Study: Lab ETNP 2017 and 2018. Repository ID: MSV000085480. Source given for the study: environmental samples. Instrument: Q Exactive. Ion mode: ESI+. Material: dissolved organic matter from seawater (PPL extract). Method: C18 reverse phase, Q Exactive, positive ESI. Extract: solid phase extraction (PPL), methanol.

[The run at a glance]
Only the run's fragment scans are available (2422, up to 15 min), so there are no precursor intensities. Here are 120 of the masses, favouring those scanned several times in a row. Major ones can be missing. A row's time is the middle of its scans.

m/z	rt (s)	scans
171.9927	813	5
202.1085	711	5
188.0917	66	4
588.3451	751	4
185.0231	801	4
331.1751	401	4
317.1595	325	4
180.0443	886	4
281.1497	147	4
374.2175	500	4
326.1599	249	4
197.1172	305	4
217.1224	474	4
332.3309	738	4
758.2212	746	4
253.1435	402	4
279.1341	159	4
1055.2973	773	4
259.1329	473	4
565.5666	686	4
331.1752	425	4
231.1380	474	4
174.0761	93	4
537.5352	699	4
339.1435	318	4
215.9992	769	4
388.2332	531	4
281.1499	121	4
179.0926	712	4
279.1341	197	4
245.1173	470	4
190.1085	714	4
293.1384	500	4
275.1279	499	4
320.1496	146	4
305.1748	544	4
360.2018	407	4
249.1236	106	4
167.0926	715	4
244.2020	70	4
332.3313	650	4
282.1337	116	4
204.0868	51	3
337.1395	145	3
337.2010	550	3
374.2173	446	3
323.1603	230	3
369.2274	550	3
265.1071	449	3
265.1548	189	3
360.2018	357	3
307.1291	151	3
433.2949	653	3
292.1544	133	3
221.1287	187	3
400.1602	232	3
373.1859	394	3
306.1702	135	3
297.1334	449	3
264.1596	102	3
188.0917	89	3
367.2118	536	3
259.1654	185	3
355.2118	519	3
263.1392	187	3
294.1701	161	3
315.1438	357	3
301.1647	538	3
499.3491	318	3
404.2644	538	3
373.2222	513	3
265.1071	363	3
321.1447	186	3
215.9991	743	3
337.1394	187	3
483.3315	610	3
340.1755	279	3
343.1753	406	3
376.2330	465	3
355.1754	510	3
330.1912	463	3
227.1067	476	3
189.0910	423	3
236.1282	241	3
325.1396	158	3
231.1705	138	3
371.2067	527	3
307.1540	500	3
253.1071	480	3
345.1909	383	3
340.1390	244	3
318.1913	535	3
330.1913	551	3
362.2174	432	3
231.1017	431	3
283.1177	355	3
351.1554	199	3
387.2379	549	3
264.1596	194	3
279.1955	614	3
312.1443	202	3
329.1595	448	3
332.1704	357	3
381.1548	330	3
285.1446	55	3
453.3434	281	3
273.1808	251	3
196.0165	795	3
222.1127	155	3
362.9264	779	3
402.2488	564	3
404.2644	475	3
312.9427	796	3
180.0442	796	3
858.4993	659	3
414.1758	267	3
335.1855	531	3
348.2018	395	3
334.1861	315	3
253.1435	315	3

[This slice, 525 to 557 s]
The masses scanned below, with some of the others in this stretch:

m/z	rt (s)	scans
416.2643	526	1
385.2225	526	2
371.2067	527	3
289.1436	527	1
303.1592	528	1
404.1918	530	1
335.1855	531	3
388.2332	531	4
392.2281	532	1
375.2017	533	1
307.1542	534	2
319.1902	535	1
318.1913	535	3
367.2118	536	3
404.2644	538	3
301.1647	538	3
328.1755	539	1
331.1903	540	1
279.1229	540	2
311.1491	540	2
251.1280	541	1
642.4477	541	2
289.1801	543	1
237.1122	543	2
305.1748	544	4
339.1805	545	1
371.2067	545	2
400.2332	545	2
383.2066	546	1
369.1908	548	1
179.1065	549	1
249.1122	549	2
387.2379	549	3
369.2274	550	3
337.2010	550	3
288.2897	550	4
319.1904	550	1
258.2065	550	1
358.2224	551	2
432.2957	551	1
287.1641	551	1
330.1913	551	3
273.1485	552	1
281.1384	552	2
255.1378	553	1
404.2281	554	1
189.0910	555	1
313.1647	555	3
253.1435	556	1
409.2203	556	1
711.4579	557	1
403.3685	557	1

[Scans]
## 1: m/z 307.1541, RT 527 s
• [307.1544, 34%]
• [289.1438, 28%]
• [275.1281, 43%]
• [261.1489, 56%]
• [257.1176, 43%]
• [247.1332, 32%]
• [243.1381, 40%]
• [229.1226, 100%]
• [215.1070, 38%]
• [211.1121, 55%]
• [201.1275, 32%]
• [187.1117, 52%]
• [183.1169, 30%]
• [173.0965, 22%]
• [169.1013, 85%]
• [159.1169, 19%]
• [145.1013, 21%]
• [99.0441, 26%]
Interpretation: The ion is C17H23O5+.
Peak formulas, by exact mass:
m/z 307.1544 C17H23O5+ precursor
m/z 289.1438 C17H21O4+
m/z 275.1281 C16H19O4+
m/z 261.1489 C16H21O3+
m/z 257.1176 C16H17O3+
m/z 247.1332 C15H19O3+
m/z 243.1381 C16H19O2+
m/z 229.1226 C15H17O2+
m/z 215.1070 C14H15O2+
m/z 211.1121 C15H15O+
m/z 201.1275 C14H17O+
m/z 187.1117 C13H15O+
m/z 183.1169 C14H15+
m/z 173.0965 C12H13O+
m/z 169.1013 C13H13+
m/z 159.1169 C12H15+
m/z 145.1013 C11H13+
m/z 99.0441 C5H7O2+

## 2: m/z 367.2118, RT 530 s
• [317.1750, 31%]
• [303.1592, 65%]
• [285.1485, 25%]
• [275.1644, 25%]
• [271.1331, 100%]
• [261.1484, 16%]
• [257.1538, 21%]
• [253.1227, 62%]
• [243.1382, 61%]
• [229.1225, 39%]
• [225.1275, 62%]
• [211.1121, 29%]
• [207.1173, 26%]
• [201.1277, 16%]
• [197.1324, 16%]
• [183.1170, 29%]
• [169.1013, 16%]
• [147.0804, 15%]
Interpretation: Ion C20H31O6+, likely [M+H]+ of C20H30O6; structure open.
Peak formulas, by exact mass:
m/z 317.1750 C19H25O4+
m/z 303.1592 C18H23O4+
m/z 285.1485 C18H21O3+
m/z 275.1644 C17H23O3+
m/z 271.1331 C17H19O3+
m/z 261.1484 C16H21O3+
m/z 257.1538 C17H21O2+
m/z 253.1227 C17H17O2+
m/z 201.1277 C14H17O+
m/z 197.1324 C15H17+
m/z 183.1170 C14H15+
m/z 169.1013 C13H13+
m/z 147.0804 C10H11O+

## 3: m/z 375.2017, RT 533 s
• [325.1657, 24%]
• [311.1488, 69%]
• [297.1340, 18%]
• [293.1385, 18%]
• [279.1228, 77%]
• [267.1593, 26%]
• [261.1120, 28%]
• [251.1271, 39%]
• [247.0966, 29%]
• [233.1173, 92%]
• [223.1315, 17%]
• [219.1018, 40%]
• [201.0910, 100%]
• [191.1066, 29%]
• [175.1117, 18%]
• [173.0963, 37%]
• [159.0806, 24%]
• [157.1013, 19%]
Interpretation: The ion is C18H31O8+. This ion alone may not settle the call.
Peak formulas, by exact mass:
m/z 325.1657 C17H25O6+
m/z 311.1488 C16H23O6+
m/z 297.1340 C15H21O6+
m/z 293.1385 C16H21O5+
m/z 279.1228 C15H19O5+
m/z 267.1593 C15H23O4+
m/z 261.1120 C15H17O4+
m/z 201.0910 C13H13O2+
m/z 191.1066 C12H15O2+
m/z 175.1117 C12H15O+
m/z 173.0963 C12H13O+
m/z 159.0806 C11H11O+
m/z 157.1013 C12H13+

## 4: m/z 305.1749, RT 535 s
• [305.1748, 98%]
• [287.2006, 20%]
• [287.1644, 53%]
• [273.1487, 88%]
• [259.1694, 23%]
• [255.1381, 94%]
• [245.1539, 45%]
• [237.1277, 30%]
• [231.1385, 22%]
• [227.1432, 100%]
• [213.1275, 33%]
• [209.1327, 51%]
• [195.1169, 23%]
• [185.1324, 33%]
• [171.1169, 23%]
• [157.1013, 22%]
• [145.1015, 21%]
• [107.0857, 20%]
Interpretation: The ion is C18H25O4+.
Peak formulas, by exact mass:
m/z 305.1748 C18H25O4+ precursor
m/z 287.1644 C18H23O3+
m/z 273.1487 C17H21O3+
m/z 259.1694 C17H23O2+
m/z 255.1381 C17H19O2+
m/z 245.1539 C16H21O2+
m/z 237.1277 C17H17O+
m/z 231.1385 C15H19O2+
m/z 227.1432 C16H19O+
m/z 213.1275 C15H17O+
m/z 209.1327 C16H17+
m/z 195.1169 C15H15+
m/z 185.1324 C14H17+
m/z 171.1169 C13H15+
m/z 157.1013 C12H13+
m/z 145.1015 C11H13+
m/z 107.0857 C8H11+

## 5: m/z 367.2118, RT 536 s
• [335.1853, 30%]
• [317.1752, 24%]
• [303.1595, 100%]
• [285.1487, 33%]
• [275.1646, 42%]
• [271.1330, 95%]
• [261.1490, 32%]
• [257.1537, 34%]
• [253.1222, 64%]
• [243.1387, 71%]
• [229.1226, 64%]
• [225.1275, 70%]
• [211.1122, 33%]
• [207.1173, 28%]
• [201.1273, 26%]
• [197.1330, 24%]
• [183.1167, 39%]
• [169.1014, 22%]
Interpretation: Ion C20H31O6+, likely [M+H]+ of C20H30O6; structure open.
Peak formulas, by exact mass:
m/z 335.1853 C19H27O5+
m/z 317.1752 C19H25O4+
m/z 303.1595 C18H23O4+
m/z 285.1487 C18H21O3+
m/z 275.1646 C17H23O3+
m/z 271.1330 C17H19O3+
m/z 261.1490 C16H21O3+
m/z 257.1537 C17H21O2+
m/z 253.1222 C17H17O2+
m/z 201.1273 C14H17O+
m/z 197.1330 C15H17+
m/z 183.1167 C14H15+
m/z 169.1014 C13H13+

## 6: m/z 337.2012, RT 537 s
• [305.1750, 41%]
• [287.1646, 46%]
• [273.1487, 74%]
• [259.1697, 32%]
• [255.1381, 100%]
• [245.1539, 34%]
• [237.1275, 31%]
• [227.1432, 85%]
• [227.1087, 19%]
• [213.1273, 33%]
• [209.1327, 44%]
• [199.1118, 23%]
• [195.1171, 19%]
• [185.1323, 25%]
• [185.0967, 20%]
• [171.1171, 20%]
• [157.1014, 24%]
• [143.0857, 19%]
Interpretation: The ion is C19H29O5+.
Peak formulas, by exact mass:
m/z 305.1750 C18H25O4+
m/z 287.1646 C18H23O3+
m/z 273.1487 C17H21O3+
m/z 259.1697 C17H23O2+
m/z 255.1381 C17H19O2+
m/z 245.1539 C16H21O2+
m/z 237.1275 C17H17O+
m/z 227.1432 C16H19O+
m/z 209.1327 C16H17+
m/z 185.1323 C14H17+
m/z 185.0967 C13H13O+
m/z 171.1171 C13H15+
m/z 157.1014 C12H13+
m/z 143.0857 C11H11+

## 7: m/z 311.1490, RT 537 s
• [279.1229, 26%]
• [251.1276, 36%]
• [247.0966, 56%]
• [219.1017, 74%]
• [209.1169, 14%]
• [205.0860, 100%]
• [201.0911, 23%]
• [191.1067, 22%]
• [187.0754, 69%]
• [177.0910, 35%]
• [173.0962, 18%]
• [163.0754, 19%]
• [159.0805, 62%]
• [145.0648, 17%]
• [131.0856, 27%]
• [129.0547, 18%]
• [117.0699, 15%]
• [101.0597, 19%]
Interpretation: Ion C16H23O6+, likely [M+H]+ of C16H22O6; structure open.
Structure candidates for C16H22O6 [M+H]+, most likely first:
COC(=O)CCc1oc(CCCC(C)=O)c(C)c1C(=O)OC 0.08
trimethyl 6,7-dimethylidenecyclooctane-1,1,4-tricarboxylate, C=C1CC(C(=O)OC)CCC(C(=O)OC)(C(=O)OC)CC1=C 0.03
not listed 0.89
Peak formulas, by exact mass:
m/z 279.1229 C15H19O5+
m/z 251.1276 C14H19O4+
m/z 247.0966 C14H15O4+
m/z 219.1017 C13H15O3+
m/z 209.1169 C12H17O3+
m/z 205.0860 C12H13O3+
m/z 201.0911 C13H13O2+
m/z 191.1067 C12H15O2+
m/z 177.0910 C11H13O2+
m/z 173.0962 C12H13O+
m/z 163.0754 C10H11O2+
m/z 159.0805 C11H11O+
m/z 145.0648 C10H9O+
m/z 131.0856 C10H11+
m/z 129.0547 C6H9O3+
m/z 117.0699 C9H9+
m/z 101.0597 C5H9O2+

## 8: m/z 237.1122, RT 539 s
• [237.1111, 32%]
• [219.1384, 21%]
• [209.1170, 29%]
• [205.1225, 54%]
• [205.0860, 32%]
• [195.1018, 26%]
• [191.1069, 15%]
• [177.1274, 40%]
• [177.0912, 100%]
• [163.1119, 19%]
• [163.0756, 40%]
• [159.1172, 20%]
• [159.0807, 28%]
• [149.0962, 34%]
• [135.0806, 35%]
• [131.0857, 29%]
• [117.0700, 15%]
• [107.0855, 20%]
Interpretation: The ion is C13H17O4+.
Peak formulas, by exact mass:
m/z 237.1111 C13H17O4+ precursor
m/z 209.1170 C12H17O3+
m/z 205.0860 C12H13O3+
m/z 195.1018 C11H15O3+
m/z 191.1069 C12H15O2+
m/z 177.0912 C11H13O2+
m/z 163.1119 C11H15O+
m/z 163.0756 C10H11O2+
m/z 159.1172 C12H15+
m/z 159.0807 C11H11O+
m/z 149.0962 C10H13O+
m/z 135.0806 C9H11O+
m/z 131.0857 C10H11+
m/z 117.0700 C9H9+
m/z 107.0855 C8H11+

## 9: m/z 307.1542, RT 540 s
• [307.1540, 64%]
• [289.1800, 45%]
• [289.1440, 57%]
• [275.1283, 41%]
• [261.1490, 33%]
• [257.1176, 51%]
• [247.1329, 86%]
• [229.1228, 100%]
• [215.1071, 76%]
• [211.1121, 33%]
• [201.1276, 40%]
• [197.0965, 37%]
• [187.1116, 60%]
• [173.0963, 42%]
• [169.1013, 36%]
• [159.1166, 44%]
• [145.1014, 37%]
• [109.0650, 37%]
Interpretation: The ion is C17H23O5+.
Peak formulas, by exact mass:
m/z 307.1540 C17H23O5+ precursor
m/z 289.1440 C17H21O4+
m/z 275.1283 C16H19O4+
m/z 261.1490 C16H21O3+
m/z 257.1176 C16H17O3+
m/z 247.1329 C15H19O3+
m/z 229.1228 C15H17O2+
m/z 215.1071 C14H15O2+
m/z 211.1121 C15H15O+
m/z 201.1276 C14H17O+
m/z 197.0965 C14H13O+
m/z 187.1116 C13H15O+
m/z 173.0963 C12H13O+
m/z 169.1013 C13H13+
m/z 159.1166 C12H15+
m/z 145.1014 C11H13+
m/z 109.0650 C7H9O+

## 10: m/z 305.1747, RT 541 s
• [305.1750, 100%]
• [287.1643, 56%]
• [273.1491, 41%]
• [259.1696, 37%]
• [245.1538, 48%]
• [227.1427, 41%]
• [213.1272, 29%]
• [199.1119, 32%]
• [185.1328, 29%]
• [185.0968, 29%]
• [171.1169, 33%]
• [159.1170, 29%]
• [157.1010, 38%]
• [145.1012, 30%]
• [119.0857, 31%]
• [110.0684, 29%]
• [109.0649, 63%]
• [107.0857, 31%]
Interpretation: The ion is C18H25O4+.
Peak formulas, by exact mass:
m/z 305.1750 C18H25O4+ precursor
m/z 287.1643 C18H23O3+
m/z 273.1491 C17H21O3+
m/z 259.1696 C17H23O2+
m/z 245.1538 C16H21O2+
m/z 227.1427 C16H19O+
m/z 213.1272 C15H17O+
m/z 199.1119 C14H15O+
m/z 185.1328 C14H17+
m/z 185.0968 C13H13O+
m/z 171.1169 C13H15+
m/z 159.1170 C12H15+
m/z 157.1010 C12H13+
m/z 145.1012 C11H13+
m/z 119.0857 C9H11+
m/z 109.0649 C7H9O+
m/z 107.0857 C8H11+

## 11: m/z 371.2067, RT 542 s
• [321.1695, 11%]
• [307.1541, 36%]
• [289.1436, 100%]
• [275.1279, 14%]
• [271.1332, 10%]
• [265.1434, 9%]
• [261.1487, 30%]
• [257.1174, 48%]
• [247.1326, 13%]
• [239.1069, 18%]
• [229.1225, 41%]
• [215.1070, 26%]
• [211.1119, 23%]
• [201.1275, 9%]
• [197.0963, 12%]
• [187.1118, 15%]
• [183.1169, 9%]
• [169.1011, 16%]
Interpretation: Ion C19H31O7+, likely [M+H]+ of C19H30O7; structure open.
Peak formulas, by exact mass:
m/z 321.1695 C18H25O5+
m/z 307.1541 C17H23O5+
m/z 289.1436 C17H21O4+
m/z 275.1279 C16H19O4+
m/z 271.1332 C17H19O3+
m/z 265.1434 C15H21O4+
m/z 261.1487 C16H21O3+
m/z 257.1174 C16H17O3+
m/z 239.1069 C16H15O2+
m/z 201.1275 C14H17O+
m/z 197.0963 C14H13O+
m/z 187.1118 C13H15O+
m/z 183.1169 C14H15+
m/z 169.1011 C13H13+

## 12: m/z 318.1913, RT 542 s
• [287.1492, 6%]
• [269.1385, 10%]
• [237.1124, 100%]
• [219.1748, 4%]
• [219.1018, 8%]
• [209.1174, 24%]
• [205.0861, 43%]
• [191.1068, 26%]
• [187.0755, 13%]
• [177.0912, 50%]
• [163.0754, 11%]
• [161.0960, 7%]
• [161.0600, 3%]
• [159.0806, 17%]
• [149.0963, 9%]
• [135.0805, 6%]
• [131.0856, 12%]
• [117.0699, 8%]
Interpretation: Ion C15H28NO6+, likely [M+NH4]+ of C15H24O6; structure open.
Peak formulas, by exact mass:
m/z 287.1492 C14H23O6+
m/z 269.1385 C14H21O5+
m/z 237.1124 C13H17O4+
m/z 219.1018 C13H15O3+
m/z 209.1174 C12H17O3+
m/z 205.0861 C12H13O3+
m/z 191.1068 C12H15O2+
m/z 187.0755 C12H11O2+
m/z 163.0754 C10H11O2+
m/z 161.0960 C11H13O+
m/z 159.0806 C11H11O+
m/z 149.0963 C10H13O+
m/z 135.0805 C9H11O+
m/z 131.0856 C10H11+
m/z 117.0699 C9H9+

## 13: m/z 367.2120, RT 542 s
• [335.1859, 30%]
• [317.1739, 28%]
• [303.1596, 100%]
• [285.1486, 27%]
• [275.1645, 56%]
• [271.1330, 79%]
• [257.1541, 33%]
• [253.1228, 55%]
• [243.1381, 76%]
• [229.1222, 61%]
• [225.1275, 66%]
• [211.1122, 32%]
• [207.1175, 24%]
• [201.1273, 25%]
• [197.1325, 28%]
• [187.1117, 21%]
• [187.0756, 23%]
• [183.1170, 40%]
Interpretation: Ion C20H31O6+, likely [M+H]+ of C20H30O6; structure open.
Peak formulas, by exact mass:
m/z 335.1859 C19H27O5+
m/z 317.1739 C19H25O4+
m/z 303.1596 C18H23O4+
m/z 285.1486 C18H21O3+
m/z 275.1645 C17H23O3+
m/z 271.1330 C17H19O3+
m/z 257.1541 C17H21O2+
m/z 253.1228 C17H17O2+
m/z 201.1273 C14H17O+
m/z 197.1325 C15H17+
m/z 187.1117 C13H15O+
m/z 187.0756 C12H11O2+
m/z 183.1170 C14H15+

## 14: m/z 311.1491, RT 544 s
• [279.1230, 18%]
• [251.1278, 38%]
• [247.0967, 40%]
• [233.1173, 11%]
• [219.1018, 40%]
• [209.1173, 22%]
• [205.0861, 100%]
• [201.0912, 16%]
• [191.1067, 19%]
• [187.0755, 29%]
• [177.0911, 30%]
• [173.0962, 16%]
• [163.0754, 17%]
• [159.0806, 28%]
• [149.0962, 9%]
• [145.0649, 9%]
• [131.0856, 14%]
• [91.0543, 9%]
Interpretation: Ion C16H23O6+, likely [M+H]+ of C16H22O6; structure open.
Structure candidates for C16H22O6 [M+H]+, most likely first:
COC(=O)CCc1oc(CCCC(C)=O)c(C)c1C(=O)OC 0.08
trimethyl 6,7-dimethylidenecyclooctane-1,1,4-tricarboxylate, C=C1CC(C(=O)OC)CCC(C(=O)OC)(C(=O)OC)CC1=C 0.03
not listed 0.89
Peak formulas, by exact mass:
m/z 279.1230 C15H19O5+
m/z 251.1278 C14H19O4+
m/z 247.0967 C14H15O4+
m/z 233.1173 C14H17O3+
m/z 219.1018 C13H15O3+
m/z 209.1173 C12H17O3+
m/z 205.0861 C12H13O3+
m/z 201.0912 C13H13O2+
m/z 191.1067 C12H15O2+
m/z 177.0911 C11H13O2+
m/z 173.0962 C12H13O+
m/z 163.0754 C10H11O2+
m/z 159.0806 C11H11O+
m/z 149.0962 C10H13O+
m/z 145.0649 C10H9O+
m/z 131.0856 C10H11+
m/z 91.0543 C7H7+

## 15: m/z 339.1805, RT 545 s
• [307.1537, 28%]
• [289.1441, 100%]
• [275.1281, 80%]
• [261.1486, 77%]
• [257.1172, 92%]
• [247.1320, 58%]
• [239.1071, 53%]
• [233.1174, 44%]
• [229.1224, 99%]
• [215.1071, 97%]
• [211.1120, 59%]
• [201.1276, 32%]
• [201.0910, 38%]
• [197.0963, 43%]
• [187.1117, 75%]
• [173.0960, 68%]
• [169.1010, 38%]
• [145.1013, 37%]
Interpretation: Ion C18H27O6+, likely [M+H]+ of C18H26O6; structure open.
Peak formulas, by exact mass:
m/z 307.1537 C17H23O5+
m/z 289.1441 C17H21O4+
m/z 275.1281 C16H19O4+
m/z 261.1486 C16H21O3+
m/z 257.1172 C16H17O3+
m/z 247.1320 C15H19O3+
m/z 239.1071 C16H15O2+
m/z 233.1174 C14H17O3+
m/z 229.1224 C15H17O2+
m/z 211.1120 C15H15O+
m/z 201.1276 C14H17O+
m/z 187.1117 C13H15O+
m/z 173.0960 C12H13O+
m/z 169.1010 C13H13+
m/z 145.1013 C11H13+

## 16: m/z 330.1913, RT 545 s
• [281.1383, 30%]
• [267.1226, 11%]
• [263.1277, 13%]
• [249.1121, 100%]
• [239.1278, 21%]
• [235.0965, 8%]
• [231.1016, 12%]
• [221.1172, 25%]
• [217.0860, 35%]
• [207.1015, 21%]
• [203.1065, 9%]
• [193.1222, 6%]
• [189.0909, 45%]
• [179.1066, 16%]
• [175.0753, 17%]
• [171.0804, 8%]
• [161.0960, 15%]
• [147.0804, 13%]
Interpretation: Ion C16H28NO6+, likely [M+NH4]+ of C16H24O6; structure open.
Peak formulas, by exact mass:
m/z 281.1383 C15H21O5+
m/z 267.1226 C14H19O5+
m/z 263.1277 C15H19O4+
m/z 249.1121 C14H17O4+
m/z 239.1278 C13H19O4+
m/z 235.0965 C13H15O4+
m/z 231.1016 C14H15O3+
m/z 221.1172 C13H17O3+
m/z 217.0860 C13H13O3+
m/z 203.1065 C13H15O2+
m/z 193.1222 C12H17O2+
m/z 179.1066 C11H15O2+
m/z 175.0753 C11H11O2+
m/z 171.0804 C12H11O+
m/z 161.0960 C11H13O+
m/z 147.0804 C10H11O+

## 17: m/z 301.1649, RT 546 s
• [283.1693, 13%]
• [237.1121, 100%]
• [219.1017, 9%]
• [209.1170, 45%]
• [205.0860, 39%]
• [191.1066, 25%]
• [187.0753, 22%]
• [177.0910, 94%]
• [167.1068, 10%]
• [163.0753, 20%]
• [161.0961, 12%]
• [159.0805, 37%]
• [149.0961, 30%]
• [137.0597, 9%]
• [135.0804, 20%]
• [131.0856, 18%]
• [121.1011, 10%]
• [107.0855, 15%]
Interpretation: Appears at about the same time as scan 12, and together they fit one molecule, C15H24O6, as [M+NH4]+ there and [M+H]+ here. So this ion is probably C15H25O6+.
Peak formulas, by exact mass:
m/z 237.1121 C13H17O4+
m/z 219.1017 C13H15O3+
m/z 209.1170 C12H17O3+
m/z 205.0860 C12H13O3+
m/z 191.1066 C12H15O2+
m/z 187.0753 C12H11O2+
m/z 167.1068 C10H15O2+
m/z 163.0753 C10H11O2+
m/z 161.0961 C11H13O+
m/z 159.0805 C11H11O+
m/z 149.0961 C10H13O+
m/z 137.0597 C8H9O2+
m/z 135.0804 C9H11O+
m/z 131.0856 C10H11+
m/z 121.1011 C9H13+
m/z 107.0855 C8H11+

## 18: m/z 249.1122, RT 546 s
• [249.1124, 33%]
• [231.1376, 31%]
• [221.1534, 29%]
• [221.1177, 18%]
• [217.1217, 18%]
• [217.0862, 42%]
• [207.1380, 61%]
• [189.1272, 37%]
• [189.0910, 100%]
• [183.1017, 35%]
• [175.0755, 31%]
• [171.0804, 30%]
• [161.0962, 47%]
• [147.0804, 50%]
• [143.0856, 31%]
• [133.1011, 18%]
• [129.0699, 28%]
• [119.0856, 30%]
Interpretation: The ion is C14H17O4+.
Peak formulas, by exact mass:
m/z 249.1124 C14H17O4+ precursor
m/z 221.1177 C13H17O3+
m/z 217.0862 C13H13O3+
m/z 189.0910 C12H13O2+
m/z 183.1017 C10H15O3+
m/z 175.0755 C11H11O2+
m/z 171.0804 C12H11O+
m/z 161.0962 C11H13O+
m/z 147.0804 C10H11O+
m/z 143.0856 C11H11+
m/z 133.1011 C10H13+
m/z 129.0699 C10H9+
m/z 119.0856 C9H11+

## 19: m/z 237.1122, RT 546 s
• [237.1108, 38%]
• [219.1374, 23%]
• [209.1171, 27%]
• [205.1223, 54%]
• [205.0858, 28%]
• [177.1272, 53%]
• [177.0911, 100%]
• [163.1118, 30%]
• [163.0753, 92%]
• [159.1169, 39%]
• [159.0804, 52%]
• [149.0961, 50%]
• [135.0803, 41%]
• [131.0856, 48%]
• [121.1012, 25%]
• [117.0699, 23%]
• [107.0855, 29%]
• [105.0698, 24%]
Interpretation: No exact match. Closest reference: artemisinin, CC1CCC2C(C)C(=O)OC3OC4(C)CCC1C32OO4 ([M+H-H2O]+ 265.1434), shifted by -28.0313 (-C2H4). That gives C13H17O4+. The formula is firmer than the structure.
Peak formulas, by exact mass:
m/z 237.1108 C13H17O4+ precursor
m/z 209.1171 C12H17O3+
m/z 177.0911 C11H13O2+
m/z 163.1118 C11H15O+
m/z 163.0753 C10H11O2+
m/z 159.1169 C12H15+
m/z 159.0804 C11H11O+
m/z 149.0961 C10H13O+
m/z 135.0803 C9H11O+
m/z 131.0856 C10H11+
m/z 121.1012 C9H13+
m/z 117.0699 C9H9+
m/z 107.0855 C8H11+
m/z 105.0698 C8H9+

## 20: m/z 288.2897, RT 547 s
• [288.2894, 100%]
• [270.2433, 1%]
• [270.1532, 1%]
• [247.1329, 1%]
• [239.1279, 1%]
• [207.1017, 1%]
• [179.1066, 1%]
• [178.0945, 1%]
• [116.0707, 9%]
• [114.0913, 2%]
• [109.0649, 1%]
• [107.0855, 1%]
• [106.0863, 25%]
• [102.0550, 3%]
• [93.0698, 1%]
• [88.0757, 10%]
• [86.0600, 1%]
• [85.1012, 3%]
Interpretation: The ion is C17H38NO2+.
Peak formulas, by exact mass:
m/z 288.2894 C17H38NO2+ precursor
m/z 85.1012 C6H13+

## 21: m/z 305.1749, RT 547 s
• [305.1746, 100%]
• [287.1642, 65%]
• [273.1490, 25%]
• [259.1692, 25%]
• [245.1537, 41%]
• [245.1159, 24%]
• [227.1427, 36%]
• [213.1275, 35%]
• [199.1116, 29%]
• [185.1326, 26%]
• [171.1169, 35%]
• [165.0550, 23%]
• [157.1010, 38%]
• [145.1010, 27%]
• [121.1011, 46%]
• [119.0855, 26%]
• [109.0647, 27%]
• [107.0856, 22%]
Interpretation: The ion is C18H25O4+.
Peak formulas, by exact mass:
m/z 305.1746 C18H25O4+ precursor
m/z 287.1642 C18H23O3+
m/z 273.1490 C17H21O3+
m/z 259.1692 C17H23O2+
m/z 245.1537 C16H21O2+
m/z 227.1427 C16H19O+
m/z 213.1275 C15H17O+
m/z 199.1116 C14H15O+
m/z 185.1326 C14H17+
m/z 171.1169 C13H15+
m/z 165.0550 C9H9O3+
m/z 157.1010 C12H13+
m/z 145.1010 C11H13+
m/z 121.1011 C9H13+
m/z 119.0855 C9H11+
m/z 109.0647 C7H9O+
m/z 107.0856 C8H11+

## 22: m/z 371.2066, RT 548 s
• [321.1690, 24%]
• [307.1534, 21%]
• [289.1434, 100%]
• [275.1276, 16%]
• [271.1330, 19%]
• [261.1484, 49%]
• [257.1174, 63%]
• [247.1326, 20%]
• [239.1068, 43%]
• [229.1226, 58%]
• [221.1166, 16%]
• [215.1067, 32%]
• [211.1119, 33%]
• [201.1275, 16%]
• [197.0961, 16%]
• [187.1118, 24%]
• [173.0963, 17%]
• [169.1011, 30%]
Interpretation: Ion C19H31O7+, likely [M+H]+ of C19H30O7; structure open.
Peak formulas, by exact mass:
m/z 321.1690 C18H25O5+
m/z 307.1534 C17H23O5+
m/z 289.1434 C17H21O4+
m/z 275.1276 C16H19O4+
m/z 271.1330 C17H19O3+
m/z 261.1484 C16H21O3+
m/z 257.1174 C16H17O3+
m/z 239.1068 C16H15O2+
m/z 221.1166 C13H17O3+
m/z 201.1275 C14H17O+
m/z 197.0961 C14H13O+
m/z 187.1118 C13H15O+
m/z 173.0963 C12H13O+
m/z 169.1011 C13H13+

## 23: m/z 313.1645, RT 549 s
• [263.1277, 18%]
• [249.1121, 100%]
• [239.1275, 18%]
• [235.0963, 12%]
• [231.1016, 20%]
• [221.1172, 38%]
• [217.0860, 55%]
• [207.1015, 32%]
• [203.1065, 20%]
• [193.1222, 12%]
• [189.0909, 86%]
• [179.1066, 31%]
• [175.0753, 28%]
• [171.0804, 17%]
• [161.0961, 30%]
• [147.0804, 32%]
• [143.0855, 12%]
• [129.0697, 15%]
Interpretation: Ion C16H25O6+, likely [M+H]+ of C16H24O6; structure open.
Peak formulas, by exact mass:
m/z 263.1277 C15H19O4+
m/z 249.1121 C14H17O4+
m/z 239.1275 C13H19O4+
m/z 235.0963 C13H15O4+
m/z 231.1016 C14H15O3+
m/z 221.1172 C13H17O3+
m/z 217.0860 C13H13O3+
m/z 207.1015 C12H15O3+
m/z 203.1065 C13H15O2+
m/z 193.1222 C12H17O2+
m/z 179.1066 C11H15O2+
m/z 171.0804 C12H11O+
m/z 161.0961 C11H13O+
m/z 147.0804 C10H11O+
m/z 143.0855 C11H11+
m/z 129.0697 C10H9+

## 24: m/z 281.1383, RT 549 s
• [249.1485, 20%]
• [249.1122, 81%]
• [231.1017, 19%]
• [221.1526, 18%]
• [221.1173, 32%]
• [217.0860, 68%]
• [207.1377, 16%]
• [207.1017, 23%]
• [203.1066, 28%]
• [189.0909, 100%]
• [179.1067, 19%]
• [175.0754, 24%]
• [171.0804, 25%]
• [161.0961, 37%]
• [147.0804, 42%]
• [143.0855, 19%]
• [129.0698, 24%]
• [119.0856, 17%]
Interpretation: The ion is C15H21O5+.
Peak formulas, by exact mass:
m/z 249.1122 C14H17O4+
m/z 231.1017 C14H15O3+
m/z 221.1173 C13H17O3+
m/z 217.0860 C13H13O3+
m/z 207.1377 C13H19O2+
m/z 207.1017 C12H15O3+
m/z 203.1066 C13H15O2+
m/z 189.0909 C12H13O2+
m/z 179.1067 C11H15O2+
m/z 175.0754 C11H11O2+
m/z 171.0804 C12H11O+
m/z 161.0961 C11H13O+
m/z 147.0804 C10H11O+
m/z 143.0855 C11H11+
m/z 129.0698 C10H9+
m/z 119.0856 C9H11+

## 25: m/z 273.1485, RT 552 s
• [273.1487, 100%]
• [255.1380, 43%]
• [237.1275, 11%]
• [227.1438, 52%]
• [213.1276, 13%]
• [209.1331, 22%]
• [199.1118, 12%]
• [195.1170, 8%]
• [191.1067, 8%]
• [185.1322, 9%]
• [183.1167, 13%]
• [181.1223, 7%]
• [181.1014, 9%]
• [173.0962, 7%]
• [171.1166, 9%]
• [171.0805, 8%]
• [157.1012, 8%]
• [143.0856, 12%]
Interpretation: Level 3: related to the [M+H-2H2O]+ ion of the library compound, C=C1C(=O)OC2C1CCC(C)C(CCC(=O)O)C2(C)O, with +C2H2 (+26.0157 Da). Ion formula C17H21O3+. The link is tentative.
Peak formulas, by exact mass:
m/z 273.1487 C17H21O3+ precursor
m/z 255.1380 C17H19O2+
m/z 237.1275 C17H17O+
m/z 227.1438 C16H19O+
m/z 213.1276 C15H17O+
m/z 209.1331 C16H17+
m/z 199.1118 C14H15O+
m/z 195.1170 C15H15+
m/z 185.1322 C14H17+
m/z 183.1167 C14H15+
m/z 181.1014 C14H13+
m/z 173.0962 C12H13O+
m/z 171.1166 C13H15+
m/z 171.0805 C12H11O+
m/z 157.1012 C12H13+
m/z 143.0856 C11H11+

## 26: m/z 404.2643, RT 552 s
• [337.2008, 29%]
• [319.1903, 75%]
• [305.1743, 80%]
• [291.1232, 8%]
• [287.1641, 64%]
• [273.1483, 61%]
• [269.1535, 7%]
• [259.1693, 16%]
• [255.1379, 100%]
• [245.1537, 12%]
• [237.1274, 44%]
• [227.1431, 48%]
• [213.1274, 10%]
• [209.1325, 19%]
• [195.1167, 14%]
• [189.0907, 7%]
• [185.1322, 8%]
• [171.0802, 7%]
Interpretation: Ion C20H38NO7+, likely [M+NH4]+ of C20H34O7; structure open.
Peak formulas, by exact mass:
m/z 337.2008 C19H29O5+
m/z 319.1903 C19H27O4+
m/z 305.1743 C18H25O4+
m/z 287.1641 C18H23O3+
m/z 273.1483 C17H21O3+
m/z 259.1693 C17H23O2+
m/z 213.1274 C15H17O+
m/z 209.1325 C16H17+
m/z 195.1167 C15H15+
m/z 189.0907 C12H13O2+
m/z 185.1322 C14H17+
m/z 171.0802 C12H11O+

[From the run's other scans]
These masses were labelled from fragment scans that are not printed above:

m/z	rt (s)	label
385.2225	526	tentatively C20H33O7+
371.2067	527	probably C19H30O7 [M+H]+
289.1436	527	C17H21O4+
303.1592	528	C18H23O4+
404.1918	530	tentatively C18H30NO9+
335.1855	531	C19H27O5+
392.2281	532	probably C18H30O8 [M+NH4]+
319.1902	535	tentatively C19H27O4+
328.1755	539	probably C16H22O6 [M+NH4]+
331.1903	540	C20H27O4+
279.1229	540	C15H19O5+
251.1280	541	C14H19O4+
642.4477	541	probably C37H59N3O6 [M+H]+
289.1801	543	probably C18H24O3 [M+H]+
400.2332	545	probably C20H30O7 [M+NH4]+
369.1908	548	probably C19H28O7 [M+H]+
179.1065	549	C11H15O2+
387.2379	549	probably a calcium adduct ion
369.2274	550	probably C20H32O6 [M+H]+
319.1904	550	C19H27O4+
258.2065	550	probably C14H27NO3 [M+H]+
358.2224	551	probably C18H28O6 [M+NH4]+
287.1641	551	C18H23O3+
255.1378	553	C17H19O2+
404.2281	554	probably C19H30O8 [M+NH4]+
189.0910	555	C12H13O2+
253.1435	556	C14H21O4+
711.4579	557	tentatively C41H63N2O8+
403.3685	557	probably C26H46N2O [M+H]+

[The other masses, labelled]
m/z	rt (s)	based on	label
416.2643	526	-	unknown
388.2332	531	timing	probably [M+NH4]+ of the molecule that gives 371.2067 (C19H30O7)
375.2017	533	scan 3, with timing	probably [M+H]+ of the molecule that gives 392.2281 (C18H30O8)
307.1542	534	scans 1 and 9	C17H23O5+
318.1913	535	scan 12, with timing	probably [M+NH4]+ of the molecule that gives 301.1647 (C15H24O6)
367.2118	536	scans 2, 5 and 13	probably C20H30O6 [M+H]+
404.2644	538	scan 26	probably C20H34O7 [M+NH4]+
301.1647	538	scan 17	probably C15H24O6 [M+H]+
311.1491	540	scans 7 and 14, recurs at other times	probably C16H22O6 [M+H]+ (perhaps background, or a peak's tail)
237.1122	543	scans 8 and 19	C13H17O4+
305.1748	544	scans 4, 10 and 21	C18H25O4+
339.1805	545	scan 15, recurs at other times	probably C18H26O6 [M+H]+ (perhaps background, or a peak's tail)
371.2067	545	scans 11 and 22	probably C19H30O7 [M+H]+
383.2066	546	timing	probably [M+H]+ of the molecule that gives 400.2332 (C20H30O7)
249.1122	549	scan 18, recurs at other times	C14H17O4+ (perhaps background, or a peak's tail)
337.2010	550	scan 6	C19H29O5+
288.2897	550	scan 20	C17H38NO2+
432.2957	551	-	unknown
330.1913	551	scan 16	probably C16H24O6 [M+NH4]+
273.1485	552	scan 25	C17H21O3+
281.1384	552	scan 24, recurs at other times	C15H21O5+ (perhaps background, or a peak's tail)
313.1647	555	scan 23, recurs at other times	probably C16H24O6 [M+H]+ (perhaps background, or a peak's tail)
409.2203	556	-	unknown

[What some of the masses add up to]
- At 527 s, 2 masses probably come from one molecule, C19H30O7: 371.2067 [M+H]+ and 388.2332 [M+NH4]+.
- At 532 s, 2 masses probably come from one molecule, C18H30O8: 392.2281 [M+NH4]+ and 375.2017 [M+H]+.
- At 538 s, 2 masses probably come from one molecule, C15H24O6: 301.1647 [M+H]+ and 318.1913 [M+NH4]+.
- At 545 s, 2 masses probably come from one molecule, C20H30O7: 400.2332 [M+NH4]+ and 383.2066 [M+H]+.